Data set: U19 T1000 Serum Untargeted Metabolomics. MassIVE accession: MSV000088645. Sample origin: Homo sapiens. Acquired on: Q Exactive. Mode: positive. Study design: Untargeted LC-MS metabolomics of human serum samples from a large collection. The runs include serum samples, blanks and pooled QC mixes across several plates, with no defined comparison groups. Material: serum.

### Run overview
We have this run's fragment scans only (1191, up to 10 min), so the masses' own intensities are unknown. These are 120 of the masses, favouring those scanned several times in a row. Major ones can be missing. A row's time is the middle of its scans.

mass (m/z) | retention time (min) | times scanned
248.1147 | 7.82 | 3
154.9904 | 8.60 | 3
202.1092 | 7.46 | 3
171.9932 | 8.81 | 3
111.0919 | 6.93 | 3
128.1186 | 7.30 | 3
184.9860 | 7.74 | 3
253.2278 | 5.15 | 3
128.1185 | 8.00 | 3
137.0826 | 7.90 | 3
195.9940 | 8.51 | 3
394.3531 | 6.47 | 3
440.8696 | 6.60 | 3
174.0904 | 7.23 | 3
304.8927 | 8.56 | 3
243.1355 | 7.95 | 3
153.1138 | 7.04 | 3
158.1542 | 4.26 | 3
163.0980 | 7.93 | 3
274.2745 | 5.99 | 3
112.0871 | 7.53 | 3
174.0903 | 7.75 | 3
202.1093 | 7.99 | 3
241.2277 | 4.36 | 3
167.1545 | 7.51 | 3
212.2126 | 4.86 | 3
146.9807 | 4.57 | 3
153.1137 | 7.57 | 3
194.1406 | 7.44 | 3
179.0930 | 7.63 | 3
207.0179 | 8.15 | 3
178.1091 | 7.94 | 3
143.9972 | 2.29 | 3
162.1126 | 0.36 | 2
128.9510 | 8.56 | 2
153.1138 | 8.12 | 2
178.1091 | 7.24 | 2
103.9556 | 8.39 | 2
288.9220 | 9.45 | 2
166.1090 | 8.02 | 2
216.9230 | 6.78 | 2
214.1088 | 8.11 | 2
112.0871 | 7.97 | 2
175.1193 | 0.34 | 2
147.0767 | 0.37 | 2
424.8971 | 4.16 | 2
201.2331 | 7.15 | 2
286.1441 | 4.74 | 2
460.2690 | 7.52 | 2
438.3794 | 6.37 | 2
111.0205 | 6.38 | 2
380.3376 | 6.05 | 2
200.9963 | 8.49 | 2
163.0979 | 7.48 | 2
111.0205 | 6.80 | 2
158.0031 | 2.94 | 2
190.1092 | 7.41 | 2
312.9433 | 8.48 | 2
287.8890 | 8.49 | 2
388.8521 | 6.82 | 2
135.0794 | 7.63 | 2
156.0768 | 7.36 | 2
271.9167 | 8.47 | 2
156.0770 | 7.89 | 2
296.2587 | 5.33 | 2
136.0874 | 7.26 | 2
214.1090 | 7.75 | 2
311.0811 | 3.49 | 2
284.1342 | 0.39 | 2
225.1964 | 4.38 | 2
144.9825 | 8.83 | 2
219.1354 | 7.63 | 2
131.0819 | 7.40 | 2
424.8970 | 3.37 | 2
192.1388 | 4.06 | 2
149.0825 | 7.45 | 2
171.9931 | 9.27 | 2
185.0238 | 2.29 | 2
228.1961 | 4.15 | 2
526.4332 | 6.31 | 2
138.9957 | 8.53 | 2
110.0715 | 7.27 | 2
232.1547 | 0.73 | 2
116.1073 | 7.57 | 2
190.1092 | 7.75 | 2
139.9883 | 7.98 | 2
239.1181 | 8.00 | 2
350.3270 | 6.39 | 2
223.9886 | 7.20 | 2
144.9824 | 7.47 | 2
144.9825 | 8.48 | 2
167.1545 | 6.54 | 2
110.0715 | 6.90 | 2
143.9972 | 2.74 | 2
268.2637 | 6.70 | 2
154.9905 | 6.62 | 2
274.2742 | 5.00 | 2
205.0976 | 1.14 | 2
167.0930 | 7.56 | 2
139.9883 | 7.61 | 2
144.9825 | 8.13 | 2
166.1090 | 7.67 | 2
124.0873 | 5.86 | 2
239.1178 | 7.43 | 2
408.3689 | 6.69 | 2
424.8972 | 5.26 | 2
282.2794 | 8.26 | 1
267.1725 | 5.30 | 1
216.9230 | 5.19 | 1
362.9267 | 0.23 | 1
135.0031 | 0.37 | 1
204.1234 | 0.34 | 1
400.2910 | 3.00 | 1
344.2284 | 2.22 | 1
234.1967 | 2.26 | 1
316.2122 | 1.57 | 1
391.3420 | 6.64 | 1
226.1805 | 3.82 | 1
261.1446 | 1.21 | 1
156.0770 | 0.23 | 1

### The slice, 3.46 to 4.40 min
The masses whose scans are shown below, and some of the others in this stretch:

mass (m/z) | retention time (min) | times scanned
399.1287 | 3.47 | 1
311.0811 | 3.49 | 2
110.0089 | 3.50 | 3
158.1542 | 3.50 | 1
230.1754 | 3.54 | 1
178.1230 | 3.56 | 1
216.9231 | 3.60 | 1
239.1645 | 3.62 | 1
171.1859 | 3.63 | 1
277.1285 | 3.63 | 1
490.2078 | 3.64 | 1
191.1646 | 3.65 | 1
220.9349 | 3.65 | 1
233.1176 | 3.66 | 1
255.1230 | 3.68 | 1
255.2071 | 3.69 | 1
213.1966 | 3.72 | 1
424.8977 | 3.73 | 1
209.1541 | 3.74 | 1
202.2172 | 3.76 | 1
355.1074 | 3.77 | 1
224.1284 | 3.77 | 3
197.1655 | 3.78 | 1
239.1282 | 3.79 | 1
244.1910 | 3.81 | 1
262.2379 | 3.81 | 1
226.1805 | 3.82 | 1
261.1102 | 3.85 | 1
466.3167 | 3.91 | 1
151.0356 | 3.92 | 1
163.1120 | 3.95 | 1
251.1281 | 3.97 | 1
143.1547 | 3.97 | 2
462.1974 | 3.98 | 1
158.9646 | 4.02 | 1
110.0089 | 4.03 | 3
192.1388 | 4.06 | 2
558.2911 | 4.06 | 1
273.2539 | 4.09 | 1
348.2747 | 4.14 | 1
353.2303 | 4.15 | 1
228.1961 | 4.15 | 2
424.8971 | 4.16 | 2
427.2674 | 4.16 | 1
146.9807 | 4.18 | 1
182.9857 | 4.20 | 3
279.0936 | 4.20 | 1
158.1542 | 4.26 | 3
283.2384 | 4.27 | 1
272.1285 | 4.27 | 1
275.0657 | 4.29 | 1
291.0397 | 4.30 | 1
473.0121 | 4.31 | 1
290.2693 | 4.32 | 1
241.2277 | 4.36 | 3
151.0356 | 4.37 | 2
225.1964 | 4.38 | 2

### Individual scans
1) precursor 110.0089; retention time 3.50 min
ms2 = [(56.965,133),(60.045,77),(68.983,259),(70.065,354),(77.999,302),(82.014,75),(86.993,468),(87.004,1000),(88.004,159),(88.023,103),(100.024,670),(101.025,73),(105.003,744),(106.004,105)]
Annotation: Likely magnesium adduct ion: MgC3H4NO2+. (p = 0.78)

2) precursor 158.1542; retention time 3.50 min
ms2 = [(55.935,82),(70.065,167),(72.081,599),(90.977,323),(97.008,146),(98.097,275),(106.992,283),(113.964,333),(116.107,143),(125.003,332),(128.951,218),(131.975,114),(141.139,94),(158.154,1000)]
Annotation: Ion formula probably C9H20NO+.

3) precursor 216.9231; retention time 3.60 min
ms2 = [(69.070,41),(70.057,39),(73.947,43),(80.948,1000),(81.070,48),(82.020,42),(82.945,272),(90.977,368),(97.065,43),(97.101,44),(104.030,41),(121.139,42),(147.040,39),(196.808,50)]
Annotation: Likely salt cluster ion: C2O2ClF3Na3+. (p = 0.97)

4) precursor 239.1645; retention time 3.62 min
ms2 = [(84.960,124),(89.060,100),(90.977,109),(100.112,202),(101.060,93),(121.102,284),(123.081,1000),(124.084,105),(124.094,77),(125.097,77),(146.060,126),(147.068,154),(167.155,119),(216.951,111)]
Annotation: Likely formula C14H22O3 ([M+H]+, ion C14H23O3+). This scan alone may not settle the call. (p = 0.82).
Peak formulas, by exact mass: 125.097 = C8H13O+; 123.081 = C8H11O+; 121.102 = C9H13+; 101.060 = C5H9O2+

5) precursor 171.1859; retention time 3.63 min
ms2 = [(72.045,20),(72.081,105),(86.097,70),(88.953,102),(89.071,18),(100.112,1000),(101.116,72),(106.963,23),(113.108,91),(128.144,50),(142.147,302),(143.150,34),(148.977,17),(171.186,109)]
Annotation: Likely formula C10H22N2 ([M+H]+, ion C10H23N2+). (p = 0.88).
Ranked candidates for C10H22N2 [M+H]+: N,N,N',N'-tetraethylethene-1,2-diamine, CCN(C=CN(CC)CC)CC, p=0.17; something else, p=0.83
Peak formulas, by exact mass: 171.186 = C10H23N2+ precursor; 128.144 = C8H18N+ (loss of C2H5N); 113.108 = C6H13N2+ (loss of C4H10); 100.112 = C6H14N+ (loss of C4H9N); 86.097 = C5H12N+ (loss of C5H11N); 72.081 = C4H10N+ (loss of C6H13N)

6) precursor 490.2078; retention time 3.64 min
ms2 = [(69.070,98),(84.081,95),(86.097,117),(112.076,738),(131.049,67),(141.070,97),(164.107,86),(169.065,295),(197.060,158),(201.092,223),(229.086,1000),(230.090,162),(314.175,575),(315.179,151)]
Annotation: Likely formula C25H31NO9 ([M+H]+, ion C25H32NO9+). (p = 0.89). Likely class: Organooxygen compounds.
Ranked candidates for C25H31NO9 [M+H]+: COc1cc(C=CC=CC=CC(=O)N2CCCCC2)ccc1OC1OC(C(=O)O)C(O)C(O)C1O (in silico), p=0.15; something else, p=0.85
Peak formulas, by exact mass: 314.175 = C19H24NO3+; 229.086 = C14H13O3+; 201.092 = C13H13O2+; 197.060 = C13H9O2+; 169.065 = C12H9O+; 164.107 = C10H14NO+; 141.070 = C11H9+; 131.049 = C9H7O+; 112.076 = C6H10NO+; 86.097 = C5H12N+; 84.081 = C5H10N+; 69.070 = C5H9+

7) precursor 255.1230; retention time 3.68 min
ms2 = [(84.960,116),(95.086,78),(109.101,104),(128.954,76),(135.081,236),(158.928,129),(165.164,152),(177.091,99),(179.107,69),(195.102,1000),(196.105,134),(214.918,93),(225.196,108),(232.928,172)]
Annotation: Ion formula probably C13H19O5+. (p = 0.82).
Ranked candidates for C13H18O5 [M+H]+: COC(=O)C1=C(CCC(=O)O)C(=O)CCC1(C)C, p=0.14; CC(=O)OC1CCC(=O)C2C(C(=O)O)CCCC12, p=0.04; something else, p=0.82
Peak formulas, by exact mass: 195.102 = C11H15O3+ (loss of C2H4O2); 179.107 = C11H15O2+ (loss of C2H4O3); 177.091 = C11H13O2+ (loss of C2H6O3); 135.081 = C9H11O+; 109.101 = C8H13+; 95.086 = C7H11+

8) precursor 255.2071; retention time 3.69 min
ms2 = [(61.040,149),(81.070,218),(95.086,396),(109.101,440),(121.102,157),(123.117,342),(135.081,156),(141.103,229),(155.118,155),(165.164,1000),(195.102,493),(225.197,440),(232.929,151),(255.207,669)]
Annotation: Ion formula probably C14H27N2O2+. (p = 0.81).
Peak formulas, by exact mass: 255.207 = C14H27N2O2+ precursor; 225.197 = C13H25N2O+ (loss of CH2O); 165.164 = C12H21+ (loss of C2H6N2O2); 155.118 = C8H15N2O+; 141.103 = C7H13N2O+; 135.081 = C9H11O+; 123.117 = C9H15+; 121.102 = C9H13+; 109.101 = C8H13+; 95.086 = C7H11+; 81.070 = C6H9+

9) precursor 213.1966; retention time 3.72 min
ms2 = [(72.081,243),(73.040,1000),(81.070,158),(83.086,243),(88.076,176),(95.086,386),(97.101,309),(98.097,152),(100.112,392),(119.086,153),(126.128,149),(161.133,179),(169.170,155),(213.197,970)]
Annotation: Likely formula C12H24N2O ([M+H]+, ion C12H25N2O+). (p = 0.86).
Peak formulas, by exact mass: 213.197 = C12H25N2O+ precursor; 169.170 = C10H21N2+ (loss of C2H4O); 126.128 = C8H16N+ (loss of C4H9NO); 100.112 = C6H14N+; 98.097 = C6H12N+; 97.101 = C7H13+; 95.086 = C7H11+; 88.076 = C4H10NO+; 83.086 = C6H11+; 81.070 = C6H9+; 73.040 = C2H5N2O+; 72.081 = C4H10N+

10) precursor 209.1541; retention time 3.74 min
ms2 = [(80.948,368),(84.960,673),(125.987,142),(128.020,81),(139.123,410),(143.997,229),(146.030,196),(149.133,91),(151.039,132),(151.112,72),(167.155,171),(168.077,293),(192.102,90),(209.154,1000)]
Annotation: Ion formula probably C13H21O2+. This scan alone may not settle the call. Some main peaks are unassigned, so the spectrum may be mixed.

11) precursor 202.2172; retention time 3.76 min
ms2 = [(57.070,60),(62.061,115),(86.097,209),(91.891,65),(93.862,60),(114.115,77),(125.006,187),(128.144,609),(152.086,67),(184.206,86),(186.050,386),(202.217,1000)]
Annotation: Likely formula C12H27NO ([M+H]+, ion C12H28NO+). (p = 0.77).
Peak formulas, by exact mass: 202.217 = C12H28NO+ precursor; 184.206 = C12H26N+ (loss of H2O); 128.144 = C8H18N+ (loss of C4H10O); 86.097 = C5H12N+; 62.061 = C2H8NO+; 57.070 = C4H9+

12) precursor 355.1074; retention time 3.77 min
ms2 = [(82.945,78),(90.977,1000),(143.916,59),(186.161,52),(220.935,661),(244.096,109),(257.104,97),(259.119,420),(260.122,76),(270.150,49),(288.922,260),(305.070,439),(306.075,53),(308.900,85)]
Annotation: Ion formula C14H19N4O5S+; adduct and structure open. This scan alone may not settle the call. Some main peaks are unassigned, so the spectrum may be mixed.

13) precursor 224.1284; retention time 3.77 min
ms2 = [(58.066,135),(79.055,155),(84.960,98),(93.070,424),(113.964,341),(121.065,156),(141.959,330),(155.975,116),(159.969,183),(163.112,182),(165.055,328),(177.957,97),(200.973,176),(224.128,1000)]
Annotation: Ion formula C12H18NO3+; adduct and structure open.

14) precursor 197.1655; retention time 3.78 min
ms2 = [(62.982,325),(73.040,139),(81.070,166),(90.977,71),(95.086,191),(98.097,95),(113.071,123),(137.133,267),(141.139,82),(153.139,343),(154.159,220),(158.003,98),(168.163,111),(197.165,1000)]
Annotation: Ion formula probably C11H21N2O+. (p = 0.70).
Ranked candidates for C11H20N2O [M+H]+: CC(C)=CCCC(C)=CCNC(N)=O (in silico), p=0.15; something else, p=0.85
Peak formulas, by exact mass: 197.165 = C11H21N2O+ precursor; 154.159 = C10H20N+ (loss of HNCO); 153.139 = C9H17N2+ (loss of C2H4O); 141.139 = C8H17N2+ (loss of C3H4O); 137.133 = C10H17+ (loss of CH4N2O); 113.071 = C5H9N2O+ (loss of C6H12); 98.097 = C6H12N+ (loss of C5H9NO); 95.086 = C7H11+; 81.070 = C6H9+; 73.040 = C2H5N2O+

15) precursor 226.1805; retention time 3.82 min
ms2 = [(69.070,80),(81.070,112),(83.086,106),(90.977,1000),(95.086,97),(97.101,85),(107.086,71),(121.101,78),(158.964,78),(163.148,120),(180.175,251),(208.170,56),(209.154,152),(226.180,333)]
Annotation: Ion formula probably C13H24NO2+.

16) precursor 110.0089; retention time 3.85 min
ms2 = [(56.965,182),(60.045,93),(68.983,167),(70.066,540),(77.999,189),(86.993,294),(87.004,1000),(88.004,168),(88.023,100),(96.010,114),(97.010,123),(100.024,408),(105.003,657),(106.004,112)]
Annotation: Likely magnesium adduct ion: MgC3H4NO2+. (p = 0.94)

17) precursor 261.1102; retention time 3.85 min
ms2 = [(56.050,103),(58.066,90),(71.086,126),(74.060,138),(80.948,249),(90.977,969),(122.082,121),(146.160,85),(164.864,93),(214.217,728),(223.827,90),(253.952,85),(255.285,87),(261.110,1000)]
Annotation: Ion formula C13H18NaO4+; adduct and structure open. Another ion of the same compound would help confirm this. Some main peaks are unassigned, so the spectrum may be mixed.

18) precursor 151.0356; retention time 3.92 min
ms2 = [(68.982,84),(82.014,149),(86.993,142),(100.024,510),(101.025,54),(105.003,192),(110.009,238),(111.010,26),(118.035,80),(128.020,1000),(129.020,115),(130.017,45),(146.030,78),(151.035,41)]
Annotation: Likely magnesium adduct ion: MgC5H7N2O2+. (p = 0.79)

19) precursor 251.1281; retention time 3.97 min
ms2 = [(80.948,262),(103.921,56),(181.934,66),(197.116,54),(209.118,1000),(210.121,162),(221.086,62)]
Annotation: Ion formula C14H19O4+; adduct and structure open. This scan alone may not settle the call. (p = 0.91).
Peak formulas, by exact mass: 209.118 = C12H17O3+ (loss of C2H2O)

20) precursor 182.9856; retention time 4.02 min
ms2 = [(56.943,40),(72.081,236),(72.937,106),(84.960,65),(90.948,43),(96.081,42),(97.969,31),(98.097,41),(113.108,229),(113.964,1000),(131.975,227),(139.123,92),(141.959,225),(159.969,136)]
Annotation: Likely inorganic or metal-containing ion. (p = 0.80)

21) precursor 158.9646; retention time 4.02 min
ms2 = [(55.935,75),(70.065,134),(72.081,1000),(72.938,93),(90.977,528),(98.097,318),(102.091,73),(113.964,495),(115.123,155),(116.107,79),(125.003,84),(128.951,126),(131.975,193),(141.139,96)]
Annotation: Likely salt cluster ion. This scan alone may not settle the call. (p = 0.78)

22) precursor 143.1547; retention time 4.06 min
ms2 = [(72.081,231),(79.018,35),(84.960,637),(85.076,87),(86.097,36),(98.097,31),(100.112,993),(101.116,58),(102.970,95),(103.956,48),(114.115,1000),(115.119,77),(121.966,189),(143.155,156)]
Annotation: Likely formula C8H18N2 ([M+H]+, ion C8H19N2+). (p = 0.75).
Peak formulas, by exact mass: 143.155 = C8H19N2+ precursor; 100.112 = C6H14N+ (loss of C2H5N); 85.076 = C4H9N2+ (loss of C4H10); 72.081 = C4H10N+ (loss of C4H9N)

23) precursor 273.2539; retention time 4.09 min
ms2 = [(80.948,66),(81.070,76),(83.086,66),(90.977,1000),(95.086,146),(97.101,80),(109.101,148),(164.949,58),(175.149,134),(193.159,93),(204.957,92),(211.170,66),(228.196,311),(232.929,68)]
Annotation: Losses from the precursor: C2H7N to 228.196. Low-mass fragments fit 109.101 C8H13+, 97.101 C7H13+, 95.086 C7H11+, 83.086 C6H11+, 81.070 C6H9+. No confident formula. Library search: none.

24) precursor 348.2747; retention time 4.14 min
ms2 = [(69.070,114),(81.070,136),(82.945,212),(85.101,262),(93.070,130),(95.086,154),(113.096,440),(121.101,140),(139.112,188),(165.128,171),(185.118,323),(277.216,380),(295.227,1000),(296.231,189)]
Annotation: A weak lead: FA 18:1;O3, C18H34O5, [M+NH4]+. (p = 0.55).
Peak formulas, by exact mass: 295.227 = C18H31O3+ (loss of 2 H2O + NH3); 277.216 = C18H29O2+; 185.118 = C10H17O3+; 165.128 = C11H17O+; 139.112 = C9H15O+; 121.101 = C9H13+; 113.096 = C7H13O+; 95.086 = C7H11+; 93.070 = C7H9+; 85.101 = C6H13+; 81.070 = C6H9+; 69.070 = C5H9+

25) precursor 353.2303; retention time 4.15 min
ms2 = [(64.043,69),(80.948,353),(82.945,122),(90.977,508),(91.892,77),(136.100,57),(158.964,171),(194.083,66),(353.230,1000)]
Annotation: Comes out with scan 24, and the two masses fit one molecule, C18H34O5, as [M+NH4]+ there and [M+Na]+ here. So this ion is probably C18H34NaO5+.

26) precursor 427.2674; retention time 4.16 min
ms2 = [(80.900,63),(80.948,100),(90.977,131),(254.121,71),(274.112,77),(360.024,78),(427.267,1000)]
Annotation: Ion formula C21H40NaO7+; adduct and structure open. Another ion of the same compound would help confirm this.

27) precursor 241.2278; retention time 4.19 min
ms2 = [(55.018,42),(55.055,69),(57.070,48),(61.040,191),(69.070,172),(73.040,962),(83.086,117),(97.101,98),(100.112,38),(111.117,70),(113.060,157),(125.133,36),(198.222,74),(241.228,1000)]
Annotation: Likely formula C14H28N2O ([M+H]+, ion C14H29N2O+). (p = 0.89).
Ranked candidates for C14H28N2O [M+H]+: 4-undecylimidazolidin-2-one, CCCCCCCCCCCC1CNC(=O)N1, p=0.08; 5,5-dipentyl-1,3-diazinan-2-one, CCCCCC1(CCCCC)CNC(=O)NC1, p=0.07; 4,5,6-tri(propan-2-yl)-1,3-diazepan-2-one, CC(C)C1CNC(=O)NC(C(C)C)C1C(C)C, p=0.04; CCCCCC1(CCCCC)CCNC(=O)N1 (in silico), p=0.03; something else, p=0.78
Peak formulas, by exact mass: 241.228 = C14H29N2O+ precursor; 198.222 = C13H28N+ (loss of HNCO); 111.117 = C8H15+; 97.101 = C7H13+; 83.086 = C6H11+; 73.040 = C2H5N2O+; 69.070 = C5H9+; 57.070 = C4H9+; 55.055 = C4H7+; 55.018 = C3H3O+

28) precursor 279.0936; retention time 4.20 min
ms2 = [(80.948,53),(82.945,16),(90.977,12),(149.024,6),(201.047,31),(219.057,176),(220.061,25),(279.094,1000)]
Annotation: Ion formula probably C18H16OP+. This scan alone may not settle the call.

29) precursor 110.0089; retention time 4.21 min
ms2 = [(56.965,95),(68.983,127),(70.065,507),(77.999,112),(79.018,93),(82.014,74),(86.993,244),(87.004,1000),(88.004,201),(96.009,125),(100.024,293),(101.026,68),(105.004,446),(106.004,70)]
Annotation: Likely magnesium adduct ion: MgC3H4NO2+. (p = 0.94)

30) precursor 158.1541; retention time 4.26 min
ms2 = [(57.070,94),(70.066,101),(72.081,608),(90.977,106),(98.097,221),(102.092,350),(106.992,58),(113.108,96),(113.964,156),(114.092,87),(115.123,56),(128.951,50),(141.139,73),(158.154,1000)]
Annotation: Likely formula C9H19NO ([M+H]+, ion C9H20NO+). (p = 0.90).
Ranked candidates for C9H19NO [M+H]+: N-(2-methylpropyl)pentanamide, CCCCC(=O)NCC(C)C, p=0.11; 3-methyl-N-(2-methylpropyl)butanamide, CC(C)CNC(=O)CC(C)C, p=0.08; N,N-dibutylformamide, CCCCN(C=O)CCCC, p=0.04; something else, p=0.77
Peak formulas, by exact mass: 158.154 = C9H20NO+ precursor; 114.092 = C6H12NO+ (loss of C3H8); 102.092 = C5H12NO+ (loss of C4H8); 98.097 = C6H12N+ (loss of C3H8O); 72.081 = C4H10N+ (loss of C5H10O); 70.066 = C4H8N+ (loss of C5H12O); 57.070 = C4H9+

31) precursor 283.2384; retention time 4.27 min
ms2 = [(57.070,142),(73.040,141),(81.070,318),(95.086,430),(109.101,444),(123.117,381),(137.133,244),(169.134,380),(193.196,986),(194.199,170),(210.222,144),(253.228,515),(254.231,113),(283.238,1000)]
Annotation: Likely formula C16H30N2O2 ([M+H]+, ion C16H31N2O2+). (p = 0.85).
Peak formulas, by exact mass: 283.238 = C16H31N2O2+ precursor; 253.228 = C15H29N2O+ (loss of CH2O); 210.222 = C14H28N+ (loss of C2H3NO2); 193.196 = C14H25+ (loss of C2H6N2O2); 169.134 = C9H17N2O+; 137.133 = C10H17+; 123.117 = C9H15+; 109.101 = C8H13+; 95.086 = C7H11+; 81.070 = C6H9+; 73.040 = C2H5N2O+; 57.070 = C4H9+

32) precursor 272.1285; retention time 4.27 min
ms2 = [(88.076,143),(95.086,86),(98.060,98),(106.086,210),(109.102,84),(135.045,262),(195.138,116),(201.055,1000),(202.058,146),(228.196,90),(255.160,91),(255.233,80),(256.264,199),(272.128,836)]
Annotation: Tentatively Piperyline, O=C(C=CC=Cc1ccc2c(c1)OCO2)N1CCCC1 (C16H17NO3, [M+H]+). (p = 0.50). Likely class: Benzodioxoles.
Ranked candidates for C16H17NO3 [M+H]+: Piperyline, O=C(C=CC=Cc1ccc2c(c1)OCO2)N1CCCC1, p=0.50; something else, p=0.50
Peak formulas, by exact mass: 272.128 = C16H18NO3+ precursor; 201.055 = C12H9O3+ (loss of C4H9N); 135.045 = C8H7O2+; 109.102 = C8H13+; 106.086 = C4H12NO2+; 98.060 = C5H8NO+; 95.086 = C7H11+; 88.076 = C4H10NO+

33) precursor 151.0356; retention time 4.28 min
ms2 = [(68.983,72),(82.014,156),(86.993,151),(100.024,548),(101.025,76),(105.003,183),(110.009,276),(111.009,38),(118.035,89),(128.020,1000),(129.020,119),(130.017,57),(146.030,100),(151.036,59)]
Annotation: Likely magnesium adduct ion: MgC5H7N2O2+. (p = 0.79)

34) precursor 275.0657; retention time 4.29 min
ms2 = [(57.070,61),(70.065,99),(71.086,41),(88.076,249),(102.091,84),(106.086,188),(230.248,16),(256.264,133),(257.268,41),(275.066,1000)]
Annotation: Low-mass fragments fit 106.086 C4H12NO2+, 88.076 C4H10NO+, 71.086 C5H11+, 70.065 C4H8N+, 57.070 C4H9+. Commonly read as 70.065 (proline immonium), though other structures fit. No confident formula. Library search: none.

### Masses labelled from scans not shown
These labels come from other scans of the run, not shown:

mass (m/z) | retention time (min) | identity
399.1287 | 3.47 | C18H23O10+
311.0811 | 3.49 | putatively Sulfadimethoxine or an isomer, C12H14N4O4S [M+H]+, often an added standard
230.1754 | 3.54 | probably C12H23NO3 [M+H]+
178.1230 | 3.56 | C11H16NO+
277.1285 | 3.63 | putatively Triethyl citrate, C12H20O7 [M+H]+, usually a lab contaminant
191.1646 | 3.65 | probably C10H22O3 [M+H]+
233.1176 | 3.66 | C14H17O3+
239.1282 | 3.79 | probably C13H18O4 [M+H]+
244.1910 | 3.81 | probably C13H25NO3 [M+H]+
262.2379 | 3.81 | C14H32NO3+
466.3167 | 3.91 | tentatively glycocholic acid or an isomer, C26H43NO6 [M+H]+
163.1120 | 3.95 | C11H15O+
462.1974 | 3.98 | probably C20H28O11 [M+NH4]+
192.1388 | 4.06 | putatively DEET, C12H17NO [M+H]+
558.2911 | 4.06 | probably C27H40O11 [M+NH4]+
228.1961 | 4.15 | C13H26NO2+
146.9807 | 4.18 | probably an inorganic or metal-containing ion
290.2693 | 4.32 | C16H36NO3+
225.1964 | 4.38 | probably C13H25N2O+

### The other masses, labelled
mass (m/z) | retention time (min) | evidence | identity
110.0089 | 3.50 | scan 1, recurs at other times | probably a magnesium adduct ion (perhaps background, or a peak's tail)
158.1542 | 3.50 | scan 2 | tentatively C9H20NO+
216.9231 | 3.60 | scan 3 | probably a salt cluster ion
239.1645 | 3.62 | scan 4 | probably C14H22O3 [M+H]+
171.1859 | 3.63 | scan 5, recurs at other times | probably C10H22N2 [M+H]+ (perhaps background, or a peak's tail)
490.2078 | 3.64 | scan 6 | probably C25H31NO9 [M+H]+
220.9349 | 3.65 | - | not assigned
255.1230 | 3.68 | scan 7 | tentatively C13H19O5+
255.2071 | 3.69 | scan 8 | tentatively C14H27N2O2+
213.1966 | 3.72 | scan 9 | probably C12H24N2O [M+H]+
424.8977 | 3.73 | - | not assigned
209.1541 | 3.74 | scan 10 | tentatively C13H21O2+ (the spectrum may be mixed)
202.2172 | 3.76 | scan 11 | probably C12H27NO [M+H]+
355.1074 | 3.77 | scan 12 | probably C14H19N4O5S+ (the spectrum may be mixed)
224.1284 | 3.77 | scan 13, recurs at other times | probably C12H18NO3+ (perhaps background, or a peak's tail)
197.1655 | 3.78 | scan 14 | tentatively C11H21N2O+
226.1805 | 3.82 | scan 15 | tentatively C13H24NO2+
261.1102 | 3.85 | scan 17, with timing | probably [M+Na]+ of the molecule that gives 239.1282 (C13H18O4)
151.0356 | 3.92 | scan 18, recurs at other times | probably a magnesium adduct ion (perhaps background, or a peak's tail)
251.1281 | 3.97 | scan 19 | probably C14H19O4+
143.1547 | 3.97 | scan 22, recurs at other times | probably C8H18N2 [M+H]+ (perhaps background, or a peak's tail)
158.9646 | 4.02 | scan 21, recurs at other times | probably a salt cluster ion (perhaps background, or a peak's tail)
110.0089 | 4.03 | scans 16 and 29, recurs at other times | probably a magnesium adduct ion (perhaps background, or a peak's tail)
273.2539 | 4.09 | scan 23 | not assigned
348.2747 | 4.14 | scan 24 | tentatively FA 18:1;O3, C18H34O5 [M+NH4]+
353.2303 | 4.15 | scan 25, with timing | probably [M+Na]+ of the molecule that gives 348.2747 (tentatively FA 18:1;O3)
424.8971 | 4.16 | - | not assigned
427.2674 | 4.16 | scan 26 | probably C21H40NaO7+
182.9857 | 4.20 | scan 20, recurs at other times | probably an inorganic or metal-containing ion (perhaps background, or a peak's tail)
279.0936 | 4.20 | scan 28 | tentatively C18H16OP+
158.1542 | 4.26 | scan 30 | probably C9H19NO [M+H]+
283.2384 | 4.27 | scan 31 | probably C16H30N2O2 [M+H]+
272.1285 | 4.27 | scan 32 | tentatively Piperyline, C16H17NO3 [M+H]+
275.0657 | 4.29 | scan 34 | not assigned
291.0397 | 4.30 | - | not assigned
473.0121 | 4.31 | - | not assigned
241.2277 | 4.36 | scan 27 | probably C14H28N2O [M+H]+
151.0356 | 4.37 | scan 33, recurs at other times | probably a magnesium adduct ion (perhaps background, or a peak's tail)

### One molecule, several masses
- At 3.79 min, 2 masses probably come from one molecule, C13H18O4: 239.1282 [M+H]+ and 261.1102 [M+Na]+.
- At 4.14 min, 2 masses probably come from one molecule, tentatively FA 18:1;O3 (C18H34O5): 348.2747 [M+NH4]+ and 353.2303 [M+Na]+.